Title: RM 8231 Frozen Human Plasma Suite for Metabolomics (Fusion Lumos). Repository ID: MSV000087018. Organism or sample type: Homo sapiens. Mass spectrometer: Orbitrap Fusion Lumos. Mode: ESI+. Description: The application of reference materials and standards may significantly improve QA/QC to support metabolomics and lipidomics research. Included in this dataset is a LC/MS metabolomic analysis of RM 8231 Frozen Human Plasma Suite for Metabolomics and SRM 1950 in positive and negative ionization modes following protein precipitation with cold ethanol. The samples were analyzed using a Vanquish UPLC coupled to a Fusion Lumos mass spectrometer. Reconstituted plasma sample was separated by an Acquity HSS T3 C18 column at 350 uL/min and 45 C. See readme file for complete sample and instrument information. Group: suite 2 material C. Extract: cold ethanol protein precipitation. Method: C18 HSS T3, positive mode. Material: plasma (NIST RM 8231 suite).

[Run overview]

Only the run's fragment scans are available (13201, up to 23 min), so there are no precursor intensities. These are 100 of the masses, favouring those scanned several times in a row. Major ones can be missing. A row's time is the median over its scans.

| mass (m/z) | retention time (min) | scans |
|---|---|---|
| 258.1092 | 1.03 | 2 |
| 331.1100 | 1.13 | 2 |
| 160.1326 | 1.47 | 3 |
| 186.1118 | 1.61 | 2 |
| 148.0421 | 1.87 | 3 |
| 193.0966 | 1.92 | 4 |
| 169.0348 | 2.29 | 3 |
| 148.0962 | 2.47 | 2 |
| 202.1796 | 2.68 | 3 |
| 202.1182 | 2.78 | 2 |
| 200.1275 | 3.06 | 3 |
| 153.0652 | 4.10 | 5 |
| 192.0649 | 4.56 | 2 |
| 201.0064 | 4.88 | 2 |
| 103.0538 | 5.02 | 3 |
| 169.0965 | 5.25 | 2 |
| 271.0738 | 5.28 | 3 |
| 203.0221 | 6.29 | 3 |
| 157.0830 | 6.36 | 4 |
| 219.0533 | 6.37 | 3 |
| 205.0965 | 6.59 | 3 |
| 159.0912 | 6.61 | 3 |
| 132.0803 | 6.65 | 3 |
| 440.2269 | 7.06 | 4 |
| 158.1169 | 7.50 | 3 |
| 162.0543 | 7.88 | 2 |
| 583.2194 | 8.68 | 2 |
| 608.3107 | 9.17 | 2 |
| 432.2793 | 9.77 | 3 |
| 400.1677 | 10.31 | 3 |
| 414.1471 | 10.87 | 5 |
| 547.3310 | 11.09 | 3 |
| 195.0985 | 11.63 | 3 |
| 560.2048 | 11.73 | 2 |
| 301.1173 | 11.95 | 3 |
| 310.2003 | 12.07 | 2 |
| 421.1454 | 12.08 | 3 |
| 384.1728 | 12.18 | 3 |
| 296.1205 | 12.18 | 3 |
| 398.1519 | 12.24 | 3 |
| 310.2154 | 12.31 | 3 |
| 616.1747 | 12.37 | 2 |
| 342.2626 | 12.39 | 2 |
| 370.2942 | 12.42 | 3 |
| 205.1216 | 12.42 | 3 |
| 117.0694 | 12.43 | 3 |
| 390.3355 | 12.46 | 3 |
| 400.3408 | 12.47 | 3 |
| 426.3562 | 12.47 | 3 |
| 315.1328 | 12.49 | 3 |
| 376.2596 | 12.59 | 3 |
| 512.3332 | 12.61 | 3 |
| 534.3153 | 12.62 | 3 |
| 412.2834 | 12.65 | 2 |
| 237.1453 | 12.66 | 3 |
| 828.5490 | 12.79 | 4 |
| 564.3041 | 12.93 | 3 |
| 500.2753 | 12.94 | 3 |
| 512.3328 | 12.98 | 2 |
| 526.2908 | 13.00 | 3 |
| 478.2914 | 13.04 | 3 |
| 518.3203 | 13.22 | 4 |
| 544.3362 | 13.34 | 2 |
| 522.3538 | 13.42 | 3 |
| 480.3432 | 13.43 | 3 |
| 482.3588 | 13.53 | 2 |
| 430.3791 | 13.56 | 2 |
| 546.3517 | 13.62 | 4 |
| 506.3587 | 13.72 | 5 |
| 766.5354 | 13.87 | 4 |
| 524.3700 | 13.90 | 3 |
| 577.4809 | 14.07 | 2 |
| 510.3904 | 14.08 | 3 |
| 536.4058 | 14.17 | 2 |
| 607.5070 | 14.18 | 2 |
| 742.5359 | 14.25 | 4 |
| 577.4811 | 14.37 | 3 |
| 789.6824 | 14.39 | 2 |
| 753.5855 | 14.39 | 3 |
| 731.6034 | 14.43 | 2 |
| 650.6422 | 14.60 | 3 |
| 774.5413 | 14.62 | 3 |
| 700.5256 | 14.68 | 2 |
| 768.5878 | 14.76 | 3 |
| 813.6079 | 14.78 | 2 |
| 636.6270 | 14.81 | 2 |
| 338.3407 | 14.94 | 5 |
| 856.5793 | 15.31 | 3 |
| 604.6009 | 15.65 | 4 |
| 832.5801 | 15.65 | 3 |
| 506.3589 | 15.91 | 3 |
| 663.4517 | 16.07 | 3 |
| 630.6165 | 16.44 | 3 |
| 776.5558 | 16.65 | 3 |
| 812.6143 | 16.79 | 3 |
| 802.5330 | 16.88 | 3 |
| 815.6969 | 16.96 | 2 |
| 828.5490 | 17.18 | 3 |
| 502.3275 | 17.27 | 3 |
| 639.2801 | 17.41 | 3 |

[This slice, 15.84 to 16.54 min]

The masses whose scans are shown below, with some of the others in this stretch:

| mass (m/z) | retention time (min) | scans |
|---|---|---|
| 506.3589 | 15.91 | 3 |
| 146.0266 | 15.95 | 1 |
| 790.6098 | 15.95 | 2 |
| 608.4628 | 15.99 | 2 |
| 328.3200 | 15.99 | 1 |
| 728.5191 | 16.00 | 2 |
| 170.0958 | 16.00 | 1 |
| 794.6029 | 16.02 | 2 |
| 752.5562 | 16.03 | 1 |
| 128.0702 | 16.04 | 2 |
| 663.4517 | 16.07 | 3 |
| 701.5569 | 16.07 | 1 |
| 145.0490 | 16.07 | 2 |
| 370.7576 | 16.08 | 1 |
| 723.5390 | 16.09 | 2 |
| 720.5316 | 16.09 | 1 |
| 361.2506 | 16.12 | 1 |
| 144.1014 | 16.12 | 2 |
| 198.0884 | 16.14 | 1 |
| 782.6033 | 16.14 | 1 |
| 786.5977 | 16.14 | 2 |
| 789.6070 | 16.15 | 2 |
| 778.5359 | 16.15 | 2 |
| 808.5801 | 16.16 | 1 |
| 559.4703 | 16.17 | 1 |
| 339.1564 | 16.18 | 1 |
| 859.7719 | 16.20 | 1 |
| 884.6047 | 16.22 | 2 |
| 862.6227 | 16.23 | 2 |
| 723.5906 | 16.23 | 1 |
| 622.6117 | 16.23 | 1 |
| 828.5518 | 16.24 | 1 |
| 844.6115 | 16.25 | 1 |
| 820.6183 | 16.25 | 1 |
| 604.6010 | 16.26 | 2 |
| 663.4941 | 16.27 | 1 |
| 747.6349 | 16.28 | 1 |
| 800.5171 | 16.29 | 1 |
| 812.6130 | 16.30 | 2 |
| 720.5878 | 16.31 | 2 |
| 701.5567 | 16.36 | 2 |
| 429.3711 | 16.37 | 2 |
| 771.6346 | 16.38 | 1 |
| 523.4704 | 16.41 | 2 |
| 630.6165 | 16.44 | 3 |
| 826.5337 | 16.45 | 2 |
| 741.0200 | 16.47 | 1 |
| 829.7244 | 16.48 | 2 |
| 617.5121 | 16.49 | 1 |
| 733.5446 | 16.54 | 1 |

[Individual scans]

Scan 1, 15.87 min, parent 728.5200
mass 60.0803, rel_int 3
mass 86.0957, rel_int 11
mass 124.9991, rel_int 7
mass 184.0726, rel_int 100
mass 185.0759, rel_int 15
PC 32:3, C40H74NO8P, [M+H]+; phosphatidylcholine by its class-specific fragments.
Assigned peaks:
  m/z 184.0726 C5H15NO4P+
  m/z 124.9991 C2H6O4P+
  m/z 86.0957 C5H12N+

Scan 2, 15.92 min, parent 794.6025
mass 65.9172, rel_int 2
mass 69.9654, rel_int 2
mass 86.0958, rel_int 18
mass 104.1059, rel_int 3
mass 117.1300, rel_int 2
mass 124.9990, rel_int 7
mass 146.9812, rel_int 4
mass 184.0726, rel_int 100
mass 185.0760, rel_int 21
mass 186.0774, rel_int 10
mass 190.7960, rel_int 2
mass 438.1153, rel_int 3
Likely formula C46H84NO7P ([M+H]+, ion C46H85NO7P+). (p = 0.95).
Assigned peaks:
  m/z 184.0726 C5H15NO4P+
  m/z 124.9990 C2H6O4P+
  m/z 86.0958 C5H12N+

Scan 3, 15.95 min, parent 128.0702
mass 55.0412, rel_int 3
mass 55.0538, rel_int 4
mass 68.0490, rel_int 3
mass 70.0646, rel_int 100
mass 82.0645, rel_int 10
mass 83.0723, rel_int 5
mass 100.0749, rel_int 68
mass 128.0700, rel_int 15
Ion formula C6H10NO2+; adduct and structure open. (p = 0.99).
Assigned peaks:
  m/z 128.0700 precursor
  m/z 100.0749 C5H10NO+ loss of CO
  m/z 82.0645 C5H8N+ loss of CH2O2
  m/z 70.0646 C4H8N+ loss of C2H2O2

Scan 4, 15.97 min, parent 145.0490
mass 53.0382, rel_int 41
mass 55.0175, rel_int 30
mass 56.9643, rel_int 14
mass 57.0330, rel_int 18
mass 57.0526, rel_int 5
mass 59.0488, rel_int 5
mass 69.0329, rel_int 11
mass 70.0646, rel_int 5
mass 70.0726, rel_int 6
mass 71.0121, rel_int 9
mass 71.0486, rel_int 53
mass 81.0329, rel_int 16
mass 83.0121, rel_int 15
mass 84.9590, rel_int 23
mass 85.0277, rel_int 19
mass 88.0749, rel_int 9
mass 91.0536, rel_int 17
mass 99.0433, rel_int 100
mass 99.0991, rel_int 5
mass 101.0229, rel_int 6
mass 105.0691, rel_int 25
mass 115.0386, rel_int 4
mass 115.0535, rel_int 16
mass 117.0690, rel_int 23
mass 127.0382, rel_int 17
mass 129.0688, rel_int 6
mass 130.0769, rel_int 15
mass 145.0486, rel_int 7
Ion formula C6H9O4+; adduct and structure open. (p = 1.00).
Assigned peaks:
  m/z 145.0486 precursor
  m/z 127.0382 C6H7O3+ loss of H2O
  m/z 101.0229 C4H5O3+ loss of C2H4O
  m/z 99.0433 C5H7O2+ loss of CH2O2
  m/z 85.0277 C4H5O2+ loss of C2H4O2
  m/z 83.0121 C4H3O2+ loss of C2H6O2
  m/z 81.0329 C5H5O+ loss of CH2O2 + H2O
  m/z 71.0486 C4H7O+ loss of C2H2O3
  m/z 71.0121 C3H3O2+ loss of C3H6O2
  m/z 69.0329 C4H5O+ loss of C2H4O3
  m/z 59.0488 C3H7O+ loss of C3H2O3
  m/z 57.0330 C3H5O+ loss of C3H4O3
  m/z 55.0175 C3H3O+ loss of C3H6O3
  m/z 53.0382 C4H5+ loss of C2H4O4

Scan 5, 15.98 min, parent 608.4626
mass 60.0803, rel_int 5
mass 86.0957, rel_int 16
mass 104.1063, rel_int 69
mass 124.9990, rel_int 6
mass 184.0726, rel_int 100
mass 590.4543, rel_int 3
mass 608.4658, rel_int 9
lysophosphatidylcholine; LPC 24:0; C32H66NO7P; [M+H]+.
Assigned peaks:
  m/z 608.4658 precursor
  m/z 184.0726 C5H15NO4P+
  m/z 124.9990 C2H6O4P+
  m/z 104.1063 C5H14NO+
  m/z 86.0957 C5H12N+
  m/z 60.0803 C3H10N+

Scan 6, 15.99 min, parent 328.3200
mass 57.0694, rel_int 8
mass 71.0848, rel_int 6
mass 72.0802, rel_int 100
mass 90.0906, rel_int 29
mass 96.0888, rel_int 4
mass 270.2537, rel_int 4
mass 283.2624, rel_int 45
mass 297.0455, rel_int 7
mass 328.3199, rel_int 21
Likely formula C20H41NO2 ([M+H]+, ion C20H42NO2+). (p = 0.96).
Structure candidates for C20H41NO2 [M+H]+, most likely first:
  2-(dimethylamino)ethyl hexadecanoate, CCCCCCCCCCCCCCCC(=O)OCCN(C)C, p=16%
  1-(dimethylamino)ethyl hexadecanoate, CCCCCCCCCCCCCCCC(=O)OC(C)N(C)C, p=9%
  other, p=75%
Assigned peaks:
  m/z 328.3199 precursor
  m/z 90.0906 C4H12NO+
  m/z 72.0802 C4H10N+
  m/z 71.0848 C5H11+
  m/z 57.0694 C4H9+

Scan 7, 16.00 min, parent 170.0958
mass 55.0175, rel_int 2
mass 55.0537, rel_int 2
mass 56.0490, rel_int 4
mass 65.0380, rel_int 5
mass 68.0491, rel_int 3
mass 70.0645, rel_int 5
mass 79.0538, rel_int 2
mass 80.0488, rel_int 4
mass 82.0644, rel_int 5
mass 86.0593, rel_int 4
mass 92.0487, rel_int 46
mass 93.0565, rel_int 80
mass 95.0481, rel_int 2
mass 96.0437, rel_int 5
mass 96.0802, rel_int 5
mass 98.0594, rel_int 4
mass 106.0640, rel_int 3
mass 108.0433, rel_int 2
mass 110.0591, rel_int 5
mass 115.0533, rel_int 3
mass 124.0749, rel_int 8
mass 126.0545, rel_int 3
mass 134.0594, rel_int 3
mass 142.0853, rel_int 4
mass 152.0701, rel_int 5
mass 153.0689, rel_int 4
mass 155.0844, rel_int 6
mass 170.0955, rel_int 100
Ion formula C12H12N+; adduct and structure open. (p = 1.00).
Assigned peaks:
  m/z 170.0955 precursor
  m/z 153.0689 C12H9+ loss of NH3
  m/z 93.0565 C6H7N+•
  m/z 92.0487 C6H6N+ loss of C6H6
  m/z 82.0644 C5H8N+ loss of C7H4
  m/z 80.0488 C5H6N+ loss of C7H6
  m/z 70.0645 C4H8N+ loss of C8H4
  m/z 65.0380 C5H5+ loss of C7H7N
  m/z 56.0490 C3H6N+ loss of C9H6

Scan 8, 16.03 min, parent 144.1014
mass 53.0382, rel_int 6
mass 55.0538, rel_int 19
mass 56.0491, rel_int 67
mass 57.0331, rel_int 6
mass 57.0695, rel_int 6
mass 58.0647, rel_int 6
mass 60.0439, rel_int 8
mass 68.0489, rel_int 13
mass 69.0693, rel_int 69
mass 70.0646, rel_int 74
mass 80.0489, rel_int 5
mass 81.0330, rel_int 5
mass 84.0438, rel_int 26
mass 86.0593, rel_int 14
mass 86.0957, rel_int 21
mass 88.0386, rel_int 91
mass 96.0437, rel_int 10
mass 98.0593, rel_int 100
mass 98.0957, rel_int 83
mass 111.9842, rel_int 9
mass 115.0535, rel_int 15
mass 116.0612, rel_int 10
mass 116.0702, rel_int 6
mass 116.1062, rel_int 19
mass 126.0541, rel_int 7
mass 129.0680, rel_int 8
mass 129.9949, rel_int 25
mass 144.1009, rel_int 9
Ion formula C7H14NO2+; adduct and structure open. May be an in-source fragment. (p = 0.99).
Assigned peaks:
  m/z 144.1009 precursor
  m/z 116.1062 C6H14NO+ loss of CO
  m/z 116.0702 C5H10NO2+ loss of C2H4
  m/z 98.0957 C6H12N+ loss of CH2O2
  m/z 98.0593 C5H8NO+ loss of C2H6O
  m/z 96.0437 C5H6NO+
  m/z 88.0386 C3H6NO2+ loss of C4H8
  m/z 86.0957 C5H12N+ loss of C2H2O2
  m/z 86.0593 C4H8NO+ loss of C3H6O
  m/z 84.0438 C4H6NO+ loss of C3H8O
  m/z 81.0330 C5H5O+
  m/z 80.0489 C5H6N+
  m/z 70.0646 C4H8N+ loss of C3H6O2
  m/z 69.0693 C5H9+ loss of C2H5NO2
  m/z 68.0489 C4H6N+ loss of C3H8O2
  m/z 60.0439 C2H6NO+ loss of C5H8O
  m/z 58.0647 C3H8N+ loss of C4H6O2
  m/z 57.0695 C4H9+ loss of C3H5NO2
  m/z 57.0331 C3H5O+ loss of C4H9NO
  m/z 56.0491 C3H6N+ loss of C4H8O2
  m/z 55.0538 C4H7+ loss of C3H7NO2
  m/z 53.0382 C4H5+ loss of C3H9NO2

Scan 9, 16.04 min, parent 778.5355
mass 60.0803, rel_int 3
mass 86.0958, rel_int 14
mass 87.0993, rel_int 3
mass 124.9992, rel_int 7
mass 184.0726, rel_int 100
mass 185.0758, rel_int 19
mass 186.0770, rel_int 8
Fragments are those of a phosphatidylcholine. Mass fits PC 36:6, C44H76NO8P, as [M+H]+.
Assigned peaks:
  m/z 184.0726 C5H15NO4P+
  m/z 124.9992 C2H6O4P+
  m/z 86.0958 C5H12N+

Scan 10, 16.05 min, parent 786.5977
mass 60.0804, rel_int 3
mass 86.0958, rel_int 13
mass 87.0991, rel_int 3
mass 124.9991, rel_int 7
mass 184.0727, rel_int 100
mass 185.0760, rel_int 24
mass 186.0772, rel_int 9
Lipid: PC 36:2 (C44H84NO8P, [M+H]+).
Assigned peaks:
  m/z 184.0727 C5H15NO4P+
  m/z 124.9991 C2H6O4P+
  m/z 86.0958 C5H12N+

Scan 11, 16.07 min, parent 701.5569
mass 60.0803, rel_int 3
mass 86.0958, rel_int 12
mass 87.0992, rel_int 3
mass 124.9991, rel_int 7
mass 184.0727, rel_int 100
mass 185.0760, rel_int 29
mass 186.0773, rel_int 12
Level 3: SM 34:2;O2 | C39H77N2O6P | [M+H]+.
Assigned peaks:
  m/z 184.0727 C5H15NO4P+
  m/z 124.9991 C2H6O4P+
  m/z 86.0958 C5H12N+

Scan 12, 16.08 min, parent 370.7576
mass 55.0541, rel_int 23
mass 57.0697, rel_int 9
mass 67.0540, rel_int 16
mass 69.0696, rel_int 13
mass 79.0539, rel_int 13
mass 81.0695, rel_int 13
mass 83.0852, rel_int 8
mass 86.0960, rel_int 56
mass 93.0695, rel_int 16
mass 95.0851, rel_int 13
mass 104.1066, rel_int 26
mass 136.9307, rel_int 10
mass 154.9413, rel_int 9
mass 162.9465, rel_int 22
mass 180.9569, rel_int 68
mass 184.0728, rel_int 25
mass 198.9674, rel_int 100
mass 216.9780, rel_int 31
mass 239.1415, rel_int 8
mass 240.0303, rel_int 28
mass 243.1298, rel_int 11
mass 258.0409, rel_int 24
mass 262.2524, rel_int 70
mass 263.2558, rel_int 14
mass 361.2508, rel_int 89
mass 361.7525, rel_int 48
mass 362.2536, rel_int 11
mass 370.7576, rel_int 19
Small ions: 104.1066 C5H14NO+, 95.0851 C7H11+, 93.0695 C7H9+, 86.0960 C5H12N+, 83.0852 C6H11+, 81.0695 C6H9+, 79.0539 C6H7+, 69.0696 C5H9+, 67.0540 C5H7+, 57.0697 C4H9+, 55.0541 C4H7+. Commonly read as 104.1066 (choline), though other structures fit. No confident formula. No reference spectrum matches.

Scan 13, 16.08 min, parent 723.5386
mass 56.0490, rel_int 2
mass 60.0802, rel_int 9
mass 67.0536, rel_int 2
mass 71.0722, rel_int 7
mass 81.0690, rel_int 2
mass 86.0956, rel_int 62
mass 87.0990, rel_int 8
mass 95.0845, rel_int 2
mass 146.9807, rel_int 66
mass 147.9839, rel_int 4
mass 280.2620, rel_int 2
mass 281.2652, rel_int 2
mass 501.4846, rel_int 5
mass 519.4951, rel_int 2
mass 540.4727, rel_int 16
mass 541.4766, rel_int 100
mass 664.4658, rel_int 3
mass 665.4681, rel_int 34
Comes out with scan 11, and the two masses fit one molecule, C39H77N2O6P, as [M+H]+ there and [M+Na]+ here. The ion is then C39H77N2NaO6P+.
Assigned peaks:
  m/z 146.9807 C2H5NaO4P+
  m/z 86.0956 C5H12N+
  m/z 60.0802 C3H10N+

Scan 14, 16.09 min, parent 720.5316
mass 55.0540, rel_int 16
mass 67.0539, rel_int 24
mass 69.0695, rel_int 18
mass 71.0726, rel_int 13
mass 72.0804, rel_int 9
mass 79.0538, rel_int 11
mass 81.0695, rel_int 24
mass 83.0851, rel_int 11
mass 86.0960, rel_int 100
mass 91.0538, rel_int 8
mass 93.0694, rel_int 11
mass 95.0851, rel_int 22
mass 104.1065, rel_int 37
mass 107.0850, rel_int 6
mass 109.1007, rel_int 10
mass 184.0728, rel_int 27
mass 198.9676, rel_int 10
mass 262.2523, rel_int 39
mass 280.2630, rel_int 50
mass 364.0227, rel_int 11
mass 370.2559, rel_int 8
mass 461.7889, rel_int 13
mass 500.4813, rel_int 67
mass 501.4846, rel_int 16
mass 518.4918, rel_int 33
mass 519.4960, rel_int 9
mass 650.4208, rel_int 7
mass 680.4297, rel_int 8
Small ions: 109.1007 C8H13+, 107.0850 C8H11+, 104.1065 C5H14NO+, 95.0851 C7H11+, 93.0694 C7H9+, 91.0538 C7H7+, 86.0960 C5H12N+, 83.0851 C6H11+, 81.0695 C6H9+, 79.0538 C6H7+, 72.0804 C4H10N+, 69.0695 C5H9+, 67.0539 C5H7+, 55.0540 C4H7+. Commonly read as 104.1065 (choline), though other structures fit. No confident formula. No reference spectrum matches.

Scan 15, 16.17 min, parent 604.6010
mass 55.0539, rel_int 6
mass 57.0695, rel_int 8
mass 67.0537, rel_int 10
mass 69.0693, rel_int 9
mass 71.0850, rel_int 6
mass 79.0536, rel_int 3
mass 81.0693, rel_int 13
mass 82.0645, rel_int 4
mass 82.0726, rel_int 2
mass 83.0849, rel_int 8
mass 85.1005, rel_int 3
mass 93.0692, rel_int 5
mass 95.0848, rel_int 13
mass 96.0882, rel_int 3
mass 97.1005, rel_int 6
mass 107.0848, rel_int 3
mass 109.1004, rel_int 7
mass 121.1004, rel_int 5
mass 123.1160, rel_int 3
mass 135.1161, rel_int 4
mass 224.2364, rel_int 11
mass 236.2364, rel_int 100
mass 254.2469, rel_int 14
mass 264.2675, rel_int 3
Likely formula C40H79NO3 ([M+H-H2O]+, ion C40H78NO2+). (p = 0.96).
Assigned peaks:
  m/z 254.2469 C16H32NO+
  m/z 236.2364 C16H30N+
  m/z 224.2364 C15H30N+
  m/z 135.1161 C10H15+
  m/z 121.1004 C9H13+
  m/z 109.1004 C8H13+
  m/z 97.1005 C7H13+
  m/z 95.0848 C7H11+
  m/z 93.0692 C7H9+
  m/z 83.0849 C6H11+
  m/z 81.0693 C6H9+
  m/z 71.0850 C5H11+
  m/z 69.0693 C5H9+
  m/z 67.0537 C5H7+
  m/z 57.0695 C4H9+
  m/z 55.0539 C4H7+

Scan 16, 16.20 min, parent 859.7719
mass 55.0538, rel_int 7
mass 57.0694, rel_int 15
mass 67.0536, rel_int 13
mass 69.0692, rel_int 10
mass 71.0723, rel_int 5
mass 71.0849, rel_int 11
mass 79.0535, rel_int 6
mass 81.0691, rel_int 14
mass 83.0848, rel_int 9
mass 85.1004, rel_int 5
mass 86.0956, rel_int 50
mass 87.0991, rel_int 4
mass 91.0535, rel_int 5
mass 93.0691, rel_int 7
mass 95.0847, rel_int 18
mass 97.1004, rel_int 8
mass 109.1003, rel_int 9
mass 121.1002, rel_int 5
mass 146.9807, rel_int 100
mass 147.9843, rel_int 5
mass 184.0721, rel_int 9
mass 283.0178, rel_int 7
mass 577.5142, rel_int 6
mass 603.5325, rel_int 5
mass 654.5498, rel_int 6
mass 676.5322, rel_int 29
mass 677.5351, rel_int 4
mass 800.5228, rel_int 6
Small ions: 121.1002 C9H13+, 109.1003 C8H13+, 97.1004 C7H13+, 95.0847 C7H11+, 93.0691 C7H9+, 91.0535 C7H7+, 86.0956 C5H12N+, 85.1004 C6H13+, 83.0848 C6H11+, 81.0691 C6H9+, 79.0535 C6H7+, 71.0849 C5H11+, 69.0692 C5H9+, 67.0536 C5H7+, 57.0694 C4H9+, 55.0538 C4H7+. No confident formula. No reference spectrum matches.

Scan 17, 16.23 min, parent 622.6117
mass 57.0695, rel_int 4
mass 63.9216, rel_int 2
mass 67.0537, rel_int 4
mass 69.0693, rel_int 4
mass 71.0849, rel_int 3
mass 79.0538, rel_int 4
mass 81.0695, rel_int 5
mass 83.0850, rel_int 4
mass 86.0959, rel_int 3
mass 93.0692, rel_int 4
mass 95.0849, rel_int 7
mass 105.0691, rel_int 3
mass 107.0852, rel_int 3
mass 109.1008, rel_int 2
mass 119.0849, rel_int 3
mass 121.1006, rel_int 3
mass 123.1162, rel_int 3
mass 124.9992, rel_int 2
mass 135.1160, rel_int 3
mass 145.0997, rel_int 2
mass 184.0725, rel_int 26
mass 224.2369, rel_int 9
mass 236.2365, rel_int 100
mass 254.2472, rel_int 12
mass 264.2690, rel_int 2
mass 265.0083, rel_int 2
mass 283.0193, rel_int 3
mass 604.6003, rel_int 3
Comes out with scan 15, and the two masses fit one molecule, C40H79NO3, as [M+H-H2O]+ there and [M+H]+ here. That would make the ion C40H80NO3+.
Assigned peaks:
  m/z 236.2365 C16H30N+
  m/z 95.0849 C7H11+
  m/z 93.0692 C7H9+
  m/z 83.0850 C6H11+
  m/z 81.0695 C6H9+
  m/z 79.0538 C6H7+
  m/z 67.0537 C5H7+

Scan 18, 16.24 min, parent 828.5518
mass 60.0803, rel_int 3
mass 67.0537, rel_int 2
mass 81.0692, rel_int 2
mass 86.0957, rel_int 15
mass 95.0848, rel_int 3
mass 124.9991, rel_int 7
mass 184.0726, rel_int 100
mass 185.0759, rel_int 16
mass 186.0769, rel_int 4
[M+H]+ of PC 40:9, C48H78NO8P (rule-based lipid annotation).
Assigned peaks:
  m/z 184.0726 C5H15NO4P+
  m/z 124.9991 C2H6O4P+
  m/z 86.0957 C5H12N+

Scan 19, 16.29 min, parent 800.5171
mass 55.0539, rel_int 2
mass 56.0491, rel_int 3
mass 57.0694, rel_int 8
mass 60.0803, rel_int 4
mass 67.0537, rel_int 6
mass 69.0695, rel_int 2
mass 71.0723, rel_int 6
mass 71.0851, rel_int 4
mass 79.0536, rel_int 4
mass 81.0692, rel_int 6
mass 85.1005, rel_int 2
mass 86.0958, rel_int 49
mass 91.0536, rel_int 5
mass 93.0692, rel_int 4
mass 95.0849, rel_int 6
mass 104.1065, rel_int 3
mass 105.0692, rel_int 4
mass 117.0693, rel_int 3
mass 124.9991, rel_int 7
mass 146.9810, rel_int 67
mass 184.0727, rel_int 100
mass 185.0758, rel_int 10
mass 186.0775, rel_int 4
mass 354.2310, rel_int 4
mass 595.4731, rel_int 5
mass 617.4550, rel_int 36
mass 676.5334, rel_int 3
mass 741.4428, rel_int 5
Ion formula C44H76NNaO8P+; adduct and structure open. (p = 0.98). Likely class: Glycerophospholipids.
Assigned peaks:
  m/z 741.4428 C41H67NaO8P+ loss of C3H9N
  m/z 146.9810 C2H5NaO4P+
  m/z 95.0849 C7H11+
  m/z 91.0536 C7H7+
  m/z 86.0958 C5H12N+
  m/z 81.0692 C6H9+
  m/z 79.0536 C6H7+
  m/z 71.0851 C5H11+
  m/z 67.0537 C5H7+
  m/z 57.0694 C4H9+

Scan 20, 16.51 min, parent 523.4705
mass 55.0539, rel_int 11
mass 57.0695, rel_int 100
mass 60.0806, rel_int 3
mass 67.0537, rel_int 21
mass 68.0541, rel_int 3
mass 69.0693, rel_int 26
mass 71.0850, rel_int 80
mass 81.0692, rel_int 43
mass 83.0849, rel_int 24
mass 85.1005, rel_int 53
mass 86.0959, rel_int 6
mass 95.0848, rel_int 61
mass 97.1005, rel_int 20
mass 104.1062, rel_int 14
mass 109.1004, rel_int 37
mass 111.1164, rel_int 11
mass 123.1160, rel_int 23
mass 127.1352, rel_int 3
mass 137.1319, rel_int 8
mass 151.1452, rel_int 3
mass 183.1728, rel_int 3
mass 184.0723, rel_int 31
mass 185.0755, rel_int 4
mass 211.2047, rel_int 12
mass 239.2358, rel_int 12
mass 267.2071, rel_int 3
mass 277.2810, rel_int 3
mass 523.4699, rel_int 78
Best formula C33H62O4 as [M+H]+; not identified further.
Assigned peaks:
  m/z 523.4699 precursor
  m/z 239.2358 C16H31O+
  m/z 211.2047 C14H27O+
  m/z 137.1319 C10H17+
  m/z 123.1160 C9H15+
  m/z 111.1164 C8H15+
  m/z 109.1004 C8H13+
  m/z 97.1005 C7H13+
  m/z 95.0848 C7H11+
  m/z 85.1005 C6H13+
  m/z 83.0849 C6H11+
  m/z 81.0692 C6H9+
  m/z 71.0850 C5H11+
  m/z 69.0693 C5H9+
  m/z 67.0537 C5H7+
  m/z 57.0695 C4H9+
  m/z 55.0539 C4H7+

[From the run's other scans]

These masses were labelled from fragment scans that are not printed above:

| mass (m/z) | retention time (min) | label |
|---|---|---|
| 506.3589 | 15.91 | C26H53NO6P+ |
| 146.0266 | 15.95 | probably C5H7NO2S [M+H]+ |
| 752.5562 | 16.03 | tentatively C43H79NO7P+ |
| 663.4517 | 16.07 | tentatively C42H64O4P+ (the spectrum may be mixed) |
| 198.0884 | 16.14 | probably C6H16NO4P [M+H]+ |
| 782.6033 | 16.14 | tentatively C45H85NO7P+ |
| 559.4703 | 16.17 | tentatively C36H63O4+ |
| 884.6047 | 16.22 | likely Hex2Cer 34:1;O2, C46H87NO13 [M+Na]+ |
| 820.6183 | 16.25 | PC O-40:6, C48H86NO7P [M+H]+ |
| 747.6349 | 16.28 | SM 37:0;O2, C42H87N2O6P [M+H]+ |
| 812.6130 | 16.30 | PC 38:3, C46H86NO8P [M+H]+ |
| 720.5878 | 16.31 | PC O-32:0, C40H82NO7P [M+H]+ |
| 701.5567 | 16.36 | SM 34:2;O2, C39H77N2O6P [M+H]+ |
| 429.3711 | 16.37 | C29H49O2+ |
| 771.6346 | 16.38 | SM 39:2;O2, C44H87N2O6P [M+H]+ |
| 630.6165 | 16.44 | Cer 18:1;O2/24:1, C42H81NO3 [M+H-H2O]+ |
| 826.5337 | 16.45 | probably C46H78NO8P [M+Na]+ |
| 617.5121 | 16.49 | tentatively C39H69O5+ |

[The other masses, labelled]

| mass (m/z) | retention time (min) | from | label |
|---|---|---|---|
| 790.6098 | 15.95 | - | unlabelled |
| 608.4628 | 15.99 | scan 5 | LPC 24:0, C32H66NO7P [M+H]+ |
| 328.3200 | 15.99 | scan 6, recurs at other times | probably C20H41NO2 [M+H]+ (perhaps background, or a peak's tail) |
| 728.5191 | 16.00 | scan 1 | PC 32:3, C40H74NO8P [M+H]+ |
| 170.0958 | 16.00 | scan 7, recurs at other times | C12H12N+ (perhaps background, or a peak's tail) |
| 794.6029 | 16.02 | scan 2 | probably C46H84NO7P [M+H]+ |
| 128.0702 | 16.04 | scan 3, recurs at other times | C6H10NO2+ (perhaps background, or a peak's tail) |
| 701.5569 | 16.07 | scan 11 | SM 34:2;O2, C39H77N2O6P [M+H]+ |
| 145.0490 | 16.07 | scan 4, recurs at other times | C6H9O4+ (perhaps background, or a peak's tail) |
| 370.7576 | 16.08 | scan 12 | unlabelled |
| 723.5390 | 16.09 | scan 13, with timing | probably [M+Na]+ of the molecule that gives 701.5569 (SM 34:2;O2) |
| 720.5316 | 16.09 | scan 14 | unlabelled |
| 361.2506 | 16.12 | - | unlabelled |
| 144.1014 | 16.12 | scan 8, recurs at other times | C7H14NO2+ (perhaps background, or a peak's tail) |
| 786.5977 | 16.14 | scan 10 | PC 36:2, C44H84NO8P [M+H]+ |
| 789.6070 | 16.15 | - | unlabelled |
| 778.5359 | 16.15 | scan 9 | PC 36:6, C44H76NO8P [M+H]+ |
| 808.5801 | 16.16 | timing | probably [M+Na]+ of the molecule that gives 786.5977 (PC 36:2) |
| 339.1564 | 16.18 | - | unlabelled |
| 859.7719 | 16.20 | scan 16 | unlabelled |
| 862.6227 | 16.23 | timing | probably [M+H]+ of the molecule that gives 884.6047 (likely Hex2Cer 34:1;O2) |
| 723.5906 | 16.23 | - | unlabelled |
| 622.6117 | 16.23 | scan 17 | probably C40H79NO3 [M+H]+ |
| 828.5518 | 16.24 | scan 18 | PC 40:9, C48H78NO8P [M+H]+ |
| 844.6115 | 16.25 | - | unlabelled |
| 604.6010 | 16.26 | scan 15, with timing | probably [M+H-H2O]+ of the molecule that gives 622.6117 (C40H79NO3) |
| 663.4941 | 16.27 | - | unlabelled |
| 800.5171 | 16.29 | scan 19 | C44H76NNaO8P+ |
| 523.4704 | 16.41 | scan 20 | probably C33H62O4 [M+H]+ |
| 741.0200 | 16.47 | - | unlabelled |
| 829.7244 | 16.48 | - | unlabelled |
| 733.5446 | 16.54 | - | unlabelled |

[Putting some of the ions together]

- At 16.07 min, 2 masses probably come from one molecule, SM 34:2;O2 (C39H77N2O6P): 701.5569 [M+H]+ and 723.5390 [M+Na]+.
- At 16.14 min, 2 masses probably come from one molecule, PC 36:2 (C44H84NO8P): 786.5977 [M+H]+ and 808.5801 [M+Na]+.
- At 16.22 min, 2 masses probably come from one molecule, likely Hex2Cer 34:1;O2 (C46H87NO13): 884.6047 [M+Na]+ and 862.6227 [M+H]+.
- At 16.23 min, 2 masses probably come from one molecule, C40H79NO3: 622.6117 [M+H]+ and 604.6010 [M+H-H2O]+.